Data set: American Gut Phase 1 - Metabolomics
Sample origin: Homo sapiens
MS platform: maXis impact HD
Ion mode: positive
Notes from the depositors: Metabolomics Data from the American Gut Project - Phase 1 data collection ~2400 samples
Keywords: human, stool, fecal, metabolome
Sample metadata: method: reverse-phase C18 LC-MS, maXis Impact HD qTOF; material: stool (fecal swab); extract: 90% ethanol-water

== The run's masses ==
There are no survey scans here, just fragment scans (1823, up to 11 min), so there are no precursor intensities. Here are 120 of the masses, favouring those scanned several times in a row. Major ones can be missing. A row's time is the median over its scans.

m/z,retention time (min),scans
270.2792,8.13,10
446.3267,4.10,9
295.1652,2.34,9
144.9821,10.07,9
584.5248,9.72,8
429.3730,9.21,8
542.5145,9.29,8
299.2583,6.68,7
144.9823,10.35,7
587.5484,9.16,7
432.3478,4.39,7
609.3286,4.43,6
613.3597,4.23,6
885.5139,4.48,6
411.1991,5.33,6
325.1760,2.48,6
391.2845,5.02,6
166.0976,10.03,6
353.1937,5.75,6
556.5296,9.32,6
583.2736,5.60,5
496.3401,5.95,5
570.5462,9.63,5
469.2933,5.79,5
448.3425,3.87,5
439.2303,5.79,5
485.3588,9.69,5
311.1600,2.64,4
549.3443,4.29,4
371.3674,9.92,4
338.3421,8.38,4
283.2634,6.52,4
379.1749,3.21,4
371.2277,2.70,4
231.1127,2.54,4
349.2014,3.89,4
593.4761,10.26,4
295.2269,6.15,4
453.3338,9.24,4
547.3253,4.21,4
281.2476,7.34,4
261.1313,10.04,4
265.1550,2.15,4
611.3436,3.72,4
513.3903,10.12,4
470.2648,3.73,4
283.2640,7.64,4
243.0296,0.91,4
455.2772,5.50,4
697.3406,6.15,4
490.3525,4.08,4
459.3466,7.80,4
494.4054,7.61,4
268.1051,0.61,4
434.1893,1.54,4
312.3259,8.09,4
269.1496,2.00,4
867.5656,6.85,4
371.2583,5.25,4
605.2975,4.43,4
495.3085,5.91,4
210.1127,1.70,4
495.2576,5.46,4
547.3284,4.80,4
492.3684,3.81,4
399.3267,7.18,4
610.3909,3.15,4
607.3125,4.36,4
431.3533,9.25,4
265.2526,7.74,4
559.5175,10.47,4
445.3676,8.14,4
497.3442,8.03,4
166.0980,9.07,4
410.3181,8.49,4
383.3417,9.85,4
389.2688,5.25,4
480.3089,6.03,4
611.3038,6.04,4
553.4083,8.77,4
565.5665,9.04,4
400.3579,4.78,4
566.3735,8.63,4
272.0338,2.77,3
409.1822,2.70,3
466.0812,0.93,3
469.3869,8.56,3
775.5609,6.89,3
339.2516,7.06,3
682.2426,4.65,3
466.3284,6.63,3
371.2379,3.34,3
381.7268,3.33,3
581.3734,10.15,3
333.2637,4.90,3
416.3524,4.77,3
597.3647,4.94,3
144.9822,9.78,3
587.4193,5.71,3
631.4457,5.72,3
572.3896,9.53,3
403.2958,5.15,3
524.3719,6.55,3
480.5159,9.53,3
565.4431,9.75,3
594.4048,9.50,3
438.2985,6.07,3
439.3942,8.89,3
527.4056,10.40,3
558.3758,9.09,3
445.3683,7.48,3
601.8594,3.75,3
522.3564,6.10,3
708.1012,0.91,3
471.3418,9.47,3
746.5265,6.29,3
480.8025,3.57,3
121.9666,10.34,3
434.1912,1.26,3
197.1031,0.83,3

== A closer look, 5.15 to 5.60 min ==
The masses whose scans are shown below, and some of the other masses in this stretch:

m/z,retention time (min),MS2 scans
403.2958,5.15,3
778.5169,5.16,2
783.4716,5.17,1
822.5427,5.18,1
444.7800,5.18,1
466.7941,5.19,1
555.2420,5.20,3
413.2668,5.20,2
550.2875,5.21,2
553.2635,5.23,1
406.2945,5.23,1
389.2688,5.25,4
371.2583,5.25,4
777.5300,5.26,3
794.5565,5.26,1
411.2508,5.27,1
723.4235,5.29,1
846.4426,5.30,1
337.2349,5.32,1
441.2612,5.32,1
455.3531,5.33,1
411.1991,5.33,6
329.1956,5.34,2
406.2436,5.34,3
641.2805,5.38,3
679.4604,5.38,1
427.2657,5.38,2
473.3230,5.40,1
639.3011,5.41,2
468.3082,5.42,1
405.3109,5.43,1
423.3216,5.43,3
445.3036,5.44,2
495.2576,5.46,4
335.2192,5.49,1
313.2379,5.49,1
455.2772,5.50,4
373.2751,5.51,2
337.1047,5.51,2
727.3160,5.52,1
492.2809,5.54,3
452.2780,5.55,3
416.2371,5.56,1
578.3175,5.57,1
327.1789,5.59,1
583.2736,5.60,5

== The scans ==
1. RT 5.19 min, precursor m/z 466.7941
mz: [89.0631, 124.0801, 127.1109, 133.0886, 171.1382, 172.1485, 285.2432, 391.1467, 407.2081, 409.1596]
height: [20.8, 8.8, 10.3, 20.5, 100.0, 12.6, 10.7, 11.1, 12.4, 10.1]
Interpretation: Fragments with one fitting formula: 171.1382 C10H19O2+. No confident formula. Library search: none.

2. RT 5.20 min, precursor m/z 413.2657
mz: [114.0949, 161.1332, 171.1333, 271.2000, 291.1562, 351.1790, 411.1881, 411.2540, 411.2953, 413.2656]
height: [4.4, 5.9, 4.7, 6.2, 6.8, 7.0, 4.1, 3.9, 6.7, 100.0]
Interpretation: Likely formula C24H38O4 ([M+Na]+, ion C24H38NaO4+).

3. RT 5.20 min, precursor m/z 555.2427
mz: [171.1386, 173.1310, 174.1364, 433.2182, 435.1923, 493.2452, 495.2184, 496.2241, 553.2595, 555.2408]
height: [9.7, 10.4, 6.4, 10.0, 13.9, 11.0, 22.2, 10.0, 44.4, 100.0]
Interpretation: Best ion formula, uncertain: C25H40NaO12+. A better scan would help confirm this.

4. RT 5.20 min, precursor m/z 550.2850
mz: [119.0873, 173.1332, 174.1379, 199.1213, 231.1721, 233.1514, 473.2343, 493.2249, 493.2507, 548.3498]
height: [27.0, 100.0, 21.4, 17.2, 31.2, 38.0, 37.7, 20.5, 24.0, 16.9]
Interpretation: Best ion formula, uncertain: C25H44NO12+. A better scan would help confirm this.

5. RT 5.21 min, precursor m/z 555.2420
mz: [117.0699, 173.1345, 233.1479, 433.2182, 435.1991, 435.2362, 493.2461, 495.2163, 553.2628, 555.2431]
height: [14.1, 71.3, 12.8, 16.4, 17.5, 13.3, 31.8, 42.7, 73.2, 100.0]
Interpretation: Best ion formula, uncertain: C25H40NaO12+. A better scan would help confirm this.

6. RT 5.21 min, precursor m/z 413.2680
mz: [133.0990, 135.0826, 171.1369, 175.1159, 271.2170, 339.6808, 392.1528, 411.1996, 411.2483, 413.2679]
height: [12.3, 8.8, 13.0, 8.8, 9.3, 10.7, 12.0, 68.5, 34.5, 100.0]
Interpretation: Best ion formula, uncertain: C24H38NaO4+. A better scan would help confirm this.

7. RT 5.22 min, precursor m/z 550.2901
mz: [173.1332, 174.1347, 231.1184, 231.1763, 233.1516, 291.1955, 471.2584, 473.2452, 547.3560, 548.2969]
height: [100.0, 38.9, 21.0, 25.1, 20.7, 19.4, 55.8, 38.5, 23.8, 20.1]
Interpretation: Fragments with one fitting formula: 173.1332 C13H17+. No confident formula. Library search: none.

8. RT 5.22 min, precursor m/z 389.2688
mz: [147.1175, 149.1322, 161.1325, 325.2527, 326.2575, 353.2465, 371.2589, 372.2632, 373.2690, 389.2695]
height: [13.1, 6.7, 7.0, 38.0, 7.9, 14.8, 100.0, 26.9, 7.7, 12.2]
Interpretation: [M+H]+ of C24H36O4; a weak lead is 3,12-Diketocholanic acid, CC(CCC(=O)O)C1CCC2C3CCC4CC(=O)CCC4(C)C3CC(=O)C12C or something close to it. (p = 0.51).
Possible structures for C24H36O4 [M+H]+ (probability):
3,12-Diketocholanic acid, CC(CCC(=O)O)C1CCC2C3CCC4CC(=O)CCC4(C)C3CC(=O)C12C, p=32%
7,12-Dioxo-5beta-cholan-24-oic acid, CC(CCC(=O)O)C1CCC2C3C(=O)CC4CCCCC4(C)C3CC(=O)C12C, p=5%
other, p=63%
Assigned peaks:
147.1175: C11H15+
149.1322: C11H17+
161.1325: C12H17+
325.2527: C23H33O+
371.2589: C24H35O3+
389.2695: precursor

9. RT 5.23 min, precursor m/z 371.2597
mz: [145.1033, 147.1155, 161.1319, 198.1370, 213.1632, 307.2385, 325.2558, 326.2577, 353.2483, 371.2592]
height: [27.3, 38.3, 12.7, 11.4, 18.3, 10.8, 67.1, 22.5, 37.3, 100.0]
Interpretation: Appears at about the same time as scan 8, and together they fit one molecule, C24H36O4, as [M+H]+ there and [M+H-H2O]+ here. The ion is then C24H35O3+.

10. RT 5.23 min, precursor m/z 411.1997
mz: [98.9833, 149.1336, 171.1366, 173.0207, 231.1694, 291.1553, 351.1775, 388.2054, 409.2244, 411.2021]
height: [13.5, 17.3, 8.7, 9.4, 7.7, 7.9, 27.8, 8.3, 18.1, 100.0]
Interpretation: Ion formula C19H32NaO8+; adduct and structure open. A better scan would help confirm this.

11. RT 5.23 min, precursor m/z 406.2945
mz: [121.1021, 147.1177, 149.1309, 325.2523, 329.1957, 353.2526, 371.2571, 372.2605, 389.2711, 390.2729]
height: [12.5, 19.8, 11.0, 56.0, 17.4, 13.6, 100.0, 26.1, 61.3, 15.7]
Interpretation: Appears at about the same time as scan 8, and together they fit one molecule, C24H36O4, as [M+H]+ there and [M+NH4]+ here. So this ion is probably C24H40NO4+.
Possible structures for C24H36O4 [M+NH4]+ (probability):
3,12-Diketocholanic acid, CC(CCC(=O)O)C1CCC2C3CCC4CC(=O)CCC4(C)C3CC(=O)C12C, p=22%
7alpha-hydroxy-3-oxochol-4-en-24-oate, CC(CCC(=O)O)C1CCC2C3C(O)CC4=CC(=O)CCC4(C)C3CCC12C, p=5%
3,7-Diketocholanic acid, CC(CCC(=O)O)C1CCC2C3C(=O)CC4CC(=O)CCC4(C)C3CCC12C, p=5%
other, p=68%
Assigned peaks:
121.1021: C9H13+
147.1177: C11H15+
325.2523: C23H33O+
371.2571: C24H35O3+

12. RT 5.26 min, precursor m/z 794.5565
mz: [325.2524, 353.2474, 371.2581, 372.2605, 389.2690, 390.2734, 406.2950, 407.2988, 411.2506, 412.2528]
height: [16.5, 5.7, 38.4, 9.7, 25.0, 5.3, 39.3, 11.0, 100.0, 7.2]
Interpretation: Elutes with scan 8, and together they fit one molecule, C24H36O4, as [M+H]+ there and [2M+NH4]+ here. The ion is then C48H76NO8+.
Assigned peaks:
325.2524: C23H33O+
353.2474: C24H33O2+
371.2581: C24H35O3+
389.2690: C24H37O4+
406.2950: C24H40NO4+

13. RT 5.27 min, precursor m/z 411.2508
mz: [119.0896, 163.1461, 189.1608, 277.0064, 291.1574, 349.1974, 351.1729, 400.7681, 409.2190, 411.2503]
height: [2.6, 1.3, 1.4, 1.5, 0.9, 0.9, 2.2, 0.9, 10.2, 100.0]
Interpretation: Comes out with scan 8, and together they fit one molecule, C24H36O4, as [M+H]+ there and [M+Na]+ here. The ion is then C24H36NaO4+.

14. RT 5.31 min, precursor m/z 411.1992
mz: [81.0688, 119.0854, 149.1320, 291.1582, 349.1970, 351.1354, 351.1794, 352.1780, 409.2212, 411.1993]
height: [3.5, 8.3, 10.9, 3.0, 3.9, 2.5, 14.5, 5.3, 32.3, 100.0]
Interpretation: Likely formula C19H32O8 ([M+Na]+, ion C19H32NaO8+).

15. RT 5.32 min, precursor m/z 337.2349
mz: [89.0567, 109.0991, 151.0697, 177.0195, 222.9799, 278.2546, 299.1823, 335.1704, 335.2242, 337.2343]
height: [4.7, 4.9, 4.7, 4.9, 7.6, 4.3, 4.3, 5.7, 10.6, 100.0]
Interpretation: Best ion formula, uncertain: C18H34NaO4+. A better scan would help confirm this.

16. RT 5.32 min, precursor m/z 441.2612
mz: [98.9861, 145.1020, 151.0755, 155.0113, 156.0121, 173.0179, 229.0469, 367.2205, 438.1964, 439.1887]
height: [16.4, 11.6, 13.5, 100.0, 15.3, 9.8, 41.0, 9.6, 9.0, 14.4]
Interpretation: Best ion formula, uncertain: C20H42O8P+. (p = 0.58).
Possible structures for C20H41O8P [M+H]+ (probability):
CCCCCCCCCCCCCC(=O)OCC(O)COP(=O)(O)OCC(C)O, p=31%
CCCCCCCCCCCCCCCC(=O)OC(COCO)COP(=O)(O)O, p=7%
other, p=62%
Assigned peaks:
145.1020: C11H13+
151.0755: C9H11O2+
155.0113: C3H8O5P+
229.0469: C6H14O7P+

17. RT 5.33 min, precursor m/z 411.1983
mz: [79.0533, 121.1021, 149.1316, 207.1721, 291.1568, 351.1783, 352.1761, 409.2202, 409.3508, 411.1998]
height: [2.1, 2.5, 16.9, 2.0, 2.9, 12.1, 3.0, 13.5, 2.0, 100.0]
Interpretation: Likely formula C19H32O8 ([M+Na]+, ion C19H32NaO8+). A better scan would help confirm this. (p = 0.84).
Assigned peaks:
79.0533: C6H7+
121.1021: C9H13+
149.1316: C11H17+
207.1721: C12H24NaO+
291.1568: C15H24NaO4+
351.1783: C17H28NaO6+
411.1998: precursor

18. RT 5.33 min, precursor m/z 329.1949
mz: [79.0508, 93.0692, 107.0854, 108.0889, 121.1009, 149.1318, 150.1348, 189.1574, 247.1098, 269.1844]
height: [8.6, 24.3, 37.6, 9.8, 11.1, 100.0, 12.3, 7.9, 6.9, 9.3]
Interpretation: Likely formula C17H28O6 ([M+H]+, ion C17H29O6+). A better scan would help confirm this. (p = 0.78).
Assigned peaks:
93.0692: C7H9+
107.0854: C8H11+
121.1009: C9H13+
149.1318: C11H17+

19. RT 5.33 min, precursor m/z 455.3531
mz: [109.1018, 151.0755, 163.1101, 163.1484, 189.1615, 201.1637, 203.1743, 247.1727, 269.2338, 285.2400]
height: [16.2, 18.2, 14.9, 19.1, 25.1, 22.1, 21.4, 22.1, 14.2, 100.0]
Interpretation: Best ion formula, uncertain: C30H47O3+.

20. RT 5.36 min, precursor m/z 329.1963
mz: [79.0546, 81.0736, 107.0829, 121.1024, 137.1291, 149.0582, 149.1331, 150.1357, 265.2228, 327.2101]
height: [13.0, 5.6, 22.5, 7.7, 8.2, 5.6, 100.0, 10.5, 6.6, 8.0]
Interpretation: Best ion formula, uncertain: C17H29O6+. (p = 0.56).
Assigned peaks:
79.0546: C6H7+
149.1331: C11H17+

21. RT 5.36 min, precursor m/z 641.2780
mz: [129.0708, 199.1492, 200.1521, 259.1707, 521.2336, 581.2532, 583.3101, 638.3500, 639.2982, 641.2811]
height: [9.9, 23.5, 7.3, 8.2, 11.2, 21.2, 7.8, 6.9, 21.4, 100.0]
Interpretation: Best ion formula, uncertain: C29H46NaO14+. A better scan would help confirm this.

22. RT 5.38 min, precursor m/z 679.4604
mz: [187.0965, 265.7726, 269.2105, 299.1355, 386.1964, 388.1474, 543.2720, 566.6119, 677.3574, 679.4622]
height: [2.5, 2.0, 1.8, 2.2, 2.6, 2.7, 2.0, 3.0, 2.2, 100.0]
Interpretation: Best ion formula, uncertain: C33H68NaO12+. This ion alone may not settle the call.

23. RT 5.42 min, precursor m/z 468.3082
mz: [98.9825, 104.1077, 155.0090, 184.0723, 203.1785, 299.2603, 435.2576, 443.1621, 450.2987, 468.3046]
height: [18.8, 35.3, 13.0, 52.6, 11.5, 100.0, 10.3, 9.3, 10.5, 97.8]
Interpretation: [M+H]+ of LPC 14:0, C22H46NO7P (rule-based lipid annotation).
Assigned peaks:
104.1077: C5H14NO+
299.2603: C21H33N+•
450.2987: C22H45NO6P+
468.3046: precursor

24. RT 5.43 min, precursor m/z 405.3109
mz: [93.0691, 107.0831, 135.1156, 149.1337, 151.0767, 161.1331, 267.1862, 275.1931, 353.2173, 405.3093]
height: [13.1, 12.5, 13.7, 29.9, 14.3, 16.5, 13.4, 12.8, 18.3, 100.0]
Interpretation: Best ion formula, uncertain: C24H41N2O3+. This ion alone may not settle the call.

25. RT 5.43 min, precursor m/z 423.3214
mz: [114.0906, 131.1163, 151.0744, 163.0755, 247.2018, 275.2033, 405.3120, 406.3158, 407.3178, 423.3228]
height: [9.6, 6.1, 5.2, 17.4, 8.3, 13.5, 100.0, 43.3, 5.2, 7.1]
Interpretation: Likely formula C24H42N2O4 ([M+H]+, ion C24H43N2O4+). (p = 0.77).
Assigned peaks:
114.0906: C6H12NO+
163.0755: C10H11O2+
247.2018: C12H27N2O3+
405.3120: C24H41N2O3+
423.3228: precursor

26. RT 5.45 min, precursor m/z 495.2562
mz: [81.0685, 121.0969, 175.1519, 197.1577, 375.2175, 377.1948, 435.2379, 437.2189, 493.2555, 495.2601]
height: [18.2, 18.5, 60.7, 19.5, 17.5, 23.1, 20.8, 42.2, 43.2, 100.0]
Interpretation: Fragments with one fitting formula: 121.0969 C4H13N2O2+. No confident formula. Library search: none.

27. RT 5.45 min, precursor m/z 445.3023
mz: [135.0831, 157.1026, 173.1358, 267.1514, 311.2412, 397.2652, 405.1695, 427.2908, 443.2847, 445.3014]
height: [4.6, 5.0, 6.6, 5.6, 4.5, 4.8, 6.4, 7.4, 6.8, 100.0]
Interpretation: Comes out with scan 25, and together they fit one molecule, C24H42N2O4, as [M+H]+ there and [M+Na]+ here. That would make the ion C24H42N2NaO4+.

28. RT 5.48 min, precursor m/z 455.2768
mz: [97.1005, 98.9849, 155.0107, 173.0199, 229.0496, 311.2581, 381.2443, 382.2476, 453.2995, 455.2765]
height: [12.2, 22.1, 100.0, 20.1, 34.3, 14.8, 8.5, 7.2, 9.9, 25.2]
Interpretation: Best ion formula, uncertain: C21H44O8P+. (p = 0.56).
Assigned peaks:
97.1005: C7H13+
98.9849: H4O4P+
155.0107: C3H8O5P+
311.2581: C19H35O3+
455.2765: precursor

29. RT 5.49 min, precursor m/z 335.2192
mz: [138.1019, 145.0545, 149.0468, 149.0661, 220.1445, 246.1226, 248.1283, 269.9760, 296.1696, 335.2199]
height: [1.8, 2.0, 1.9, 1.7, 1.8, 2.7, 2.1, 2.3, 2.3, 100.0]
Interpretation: Best ion formula, uncertain: C18H32NaO4+. This ion alone may not settle the call.

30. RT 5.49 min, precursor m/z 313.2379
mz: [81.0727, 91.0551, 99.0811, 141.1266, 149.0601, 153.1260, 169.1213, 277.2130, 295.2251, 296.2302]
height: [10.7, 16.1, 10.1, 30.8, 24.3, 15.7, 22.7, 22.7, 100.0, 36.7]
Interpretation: Best ion formula, uncertain: C18H33O4+.

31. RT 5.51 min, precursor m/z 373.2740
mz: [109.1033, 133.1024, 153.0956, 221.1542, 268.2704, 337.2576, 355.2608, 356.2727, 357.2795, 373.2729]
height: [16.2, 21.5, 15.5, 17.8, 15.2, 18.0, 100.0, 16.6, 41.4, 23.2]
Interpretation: Ion formula C24H37O3+; adduct and structure open.

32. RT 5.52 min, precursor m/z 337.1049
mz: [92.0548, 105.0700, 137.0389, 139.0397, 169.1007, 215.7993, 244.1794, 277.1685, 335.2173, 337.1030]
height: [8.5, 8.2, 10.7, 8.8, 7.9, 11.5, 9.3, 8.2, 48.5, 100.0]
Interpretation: Best ion formula, uncertain: C18H18NaO5+. A better scan would help confirm this.

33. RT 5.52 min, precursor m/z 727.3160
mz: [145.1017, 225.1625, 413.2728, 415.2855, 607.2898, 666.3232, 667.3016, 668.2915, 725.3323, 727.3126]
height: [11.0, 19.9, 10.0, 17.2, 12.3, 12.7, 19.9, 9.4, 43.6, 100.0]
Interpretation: Best ion formula, uncertain: C33H52NaO16+. A better scan would help confirm this.

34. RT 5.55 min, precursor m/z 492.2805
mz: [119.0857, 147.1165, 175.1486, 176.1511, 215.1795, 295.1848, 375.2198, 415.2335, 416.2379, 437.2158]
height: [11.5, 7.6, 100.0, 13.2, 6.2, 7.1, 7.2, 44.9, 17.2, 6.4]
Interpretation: Likely formula C23H38O10 ([M+NH4]+, ion C23H42NO10+). (p = 0.82).
Possible structures for C23H38O10 [M+NH4]+ (probability):
(4,6,7,9-tetraacetyloxy-5-propyldecan-2-yl) acetate, CCCC(C(CC(C)OC(C)=O)OC(C)=O)C(OC(C)=O)C(CC(C)OC(C)=O)OC(C)=O, p=9%
CCCC(CC(CC(CC(CC(C)OC(C)=O)OC(C)=O)OC(C)=O)OC(C)=O)OC(C)=O (in silico), p=5%
other, p=86%
Assigned peaks:
119.0857: C9H11+
147.1165: C11H15+
175.1486: C13H19+
215.1795: C16H23+
415.2335: C21H35O8+

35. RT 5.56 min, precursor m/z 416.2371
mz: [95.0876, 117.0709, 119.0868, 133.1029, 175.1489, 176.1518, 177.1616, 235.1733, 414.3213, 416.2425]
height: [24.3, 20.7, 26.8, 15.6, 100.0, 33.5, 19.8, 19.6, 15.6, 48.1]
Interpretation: Best ion formula, uncertain: C23H34N3O2S+. (p = 0.52).
Assigned peaks:
117.0709: C9H9+
175.1489: C13H19+
235.1733: C12H27O2S+

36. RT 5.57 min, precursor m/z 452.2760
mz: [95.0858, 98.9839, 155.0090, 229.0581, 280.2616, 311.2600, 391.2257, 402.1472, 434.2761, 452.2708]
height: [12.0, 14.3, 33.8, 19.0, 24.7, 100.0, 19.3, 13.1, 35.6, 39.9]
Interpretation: Best ion formula, uncertain: C21H43NO7P+.

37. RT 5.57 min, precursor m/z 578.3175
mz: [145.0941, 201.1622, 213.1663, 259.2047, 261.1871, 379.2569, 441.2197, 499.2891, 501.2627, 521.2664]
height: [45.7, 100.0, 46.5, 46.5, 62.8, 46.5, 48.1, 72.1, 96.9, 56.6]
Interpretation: Best ion formula, uncertain: C27H48NO12+. A better scan would help confirm this.

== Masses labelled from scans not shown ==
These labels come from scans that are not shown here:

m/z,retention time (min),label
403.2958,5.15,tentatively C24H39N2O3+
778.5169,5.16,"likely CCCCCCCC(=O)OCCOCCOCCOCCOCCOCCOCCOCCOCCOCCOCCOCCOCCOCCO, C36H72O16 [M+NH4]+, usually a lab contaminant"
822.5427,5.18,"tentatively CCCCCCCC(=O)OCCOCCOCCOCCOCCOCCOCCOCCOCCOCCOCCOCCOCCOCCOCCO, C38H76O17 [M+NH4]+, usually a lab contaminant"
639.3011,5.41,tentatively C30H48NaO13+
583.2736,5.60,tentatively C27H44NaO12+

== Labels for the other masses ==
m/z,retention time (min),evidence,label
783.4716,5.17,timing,"probably [M+Na]+ of the molecule that gives 778.5169 (C36H72O16), usually a lab contaminant"
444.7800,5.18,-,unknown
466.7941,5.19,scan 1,unknown
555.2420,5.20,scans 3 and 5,tentatively C25H40NaO12+
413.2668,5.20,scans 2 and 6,probably C24H38O4 [M+Na]+
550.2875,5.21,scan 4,tentatively C25H44NO12+
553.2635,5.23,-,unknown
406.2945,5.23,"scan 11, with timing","probably [M+NH4]+ of the molecule that gives 389.2688 (tentatively 3,12-Diketocholanic acid or an isomer)"
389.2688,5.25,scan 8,"tentatively 3,12-Diketocholanic acid or an isomer, C24H36O4 [M+H]+"
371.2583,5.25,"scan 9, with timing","probably [M+H-H2O]+ of the molecule that gives 389.2688 (tentatively 3,12-Diketocholanic acid or an isomer)"
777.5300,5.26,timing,"probably [2M+H]+ of the molecule that gives 389.2688 (tentatively 3,12-Diketocholanic acid or an isomer)"
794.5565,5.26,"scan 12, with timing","probably [2M+NH4]+ of the molecule that gives 389.2688 (tentatively 3,12-Diketocholanic acid or an isomer)"
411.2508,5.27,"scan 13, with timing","probably [M+Na]+ of the molecule that gives 389.2688 (tentatively 3,12-Diketocholanic acid or an isomer)"
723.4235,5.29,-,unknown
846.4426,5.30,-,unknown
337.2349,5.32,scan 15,tentatively C18H34NaO4+
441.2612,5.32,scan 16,tentatively C20H42O8P+
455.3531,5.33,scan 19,tentatively C30H47O3+
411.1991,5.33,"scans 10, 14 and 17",probably C19H32O8 [M+Na]+
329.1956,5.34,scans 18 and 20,probably C17H28O6 [M+H]+
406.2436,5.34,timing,probably [M+NH4]+ of the molecule that gives 411.1991 (C19H32O8)
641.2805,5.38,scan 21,tentatively C29H46NaO14+
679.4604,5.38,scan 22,tentatively C33H68NaO12+
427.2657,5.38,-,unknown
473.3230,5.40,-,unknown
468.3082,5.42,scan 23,"LPC 14:0, C22H46NO7P [M+H]+"
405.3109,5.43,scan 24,tentatively C24H41N2O3+
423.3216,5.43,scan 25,probably C24H42N2O4 [M+H]+
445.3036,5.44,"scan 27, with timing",probably [M+Na]+ of the molecule that gives 423.3216 (C24H42N2O4)
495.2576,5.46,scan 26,unknown
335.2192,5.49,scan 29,tentatively C18H32NaO4+
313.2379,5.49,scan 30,tentatively C18H33O4+
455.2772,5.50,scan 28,tentatively C21H44O8P+
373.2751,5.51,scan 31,probably C24H37O3+
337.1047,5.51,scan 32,tentatively C18H18NaO5+
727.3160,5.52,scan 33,tentatively C33H52NaO16+
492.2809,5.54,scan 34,probably C23H38O10 [M+NH4]+
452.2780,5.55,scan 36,tentatively C21H43NO7P+
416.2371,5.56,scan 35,tentatively C23H34N3O2S+
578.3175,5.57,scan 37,tentatively C27H48NO12+
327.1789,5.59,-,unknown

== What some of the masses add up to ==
- At 5.16 min, 2 masses probably come from one molecule, likely CCCCCCCC(=O)OCCOCCOCCOCCOCCOCCOCCOCCOCCOCCOCCOCCOCCOCCO (C36H72O16), usually a lab contaminant: 778.5169 [M+NH4]+ and 783.4716 [M+Na]+.
- At 5.25 min, 6 masses probably come from one molecule, tentatively 3,12-Diketocholanic acid or an isomer (C24H36O4): 389.2688 [M+H]+, 411.2508 [M+Na]+, 406.2945 [M+NH4]+, 371.2583 [M+H-H2O]+, 777.5300 [2M+H]+ and 794.5565 [2M+NH4]+.
- At 5.33 min, 2 masses probably come from one molecule, C19H32O8: 411.1991 [M+Na]+ and 406.2436 [M+NH4]+.
- At 5.43 min, 2 masses probably come from one molecule, C24H42N2O4: 423.3216 [M+H]+ and 445.3036 [M+Na]+.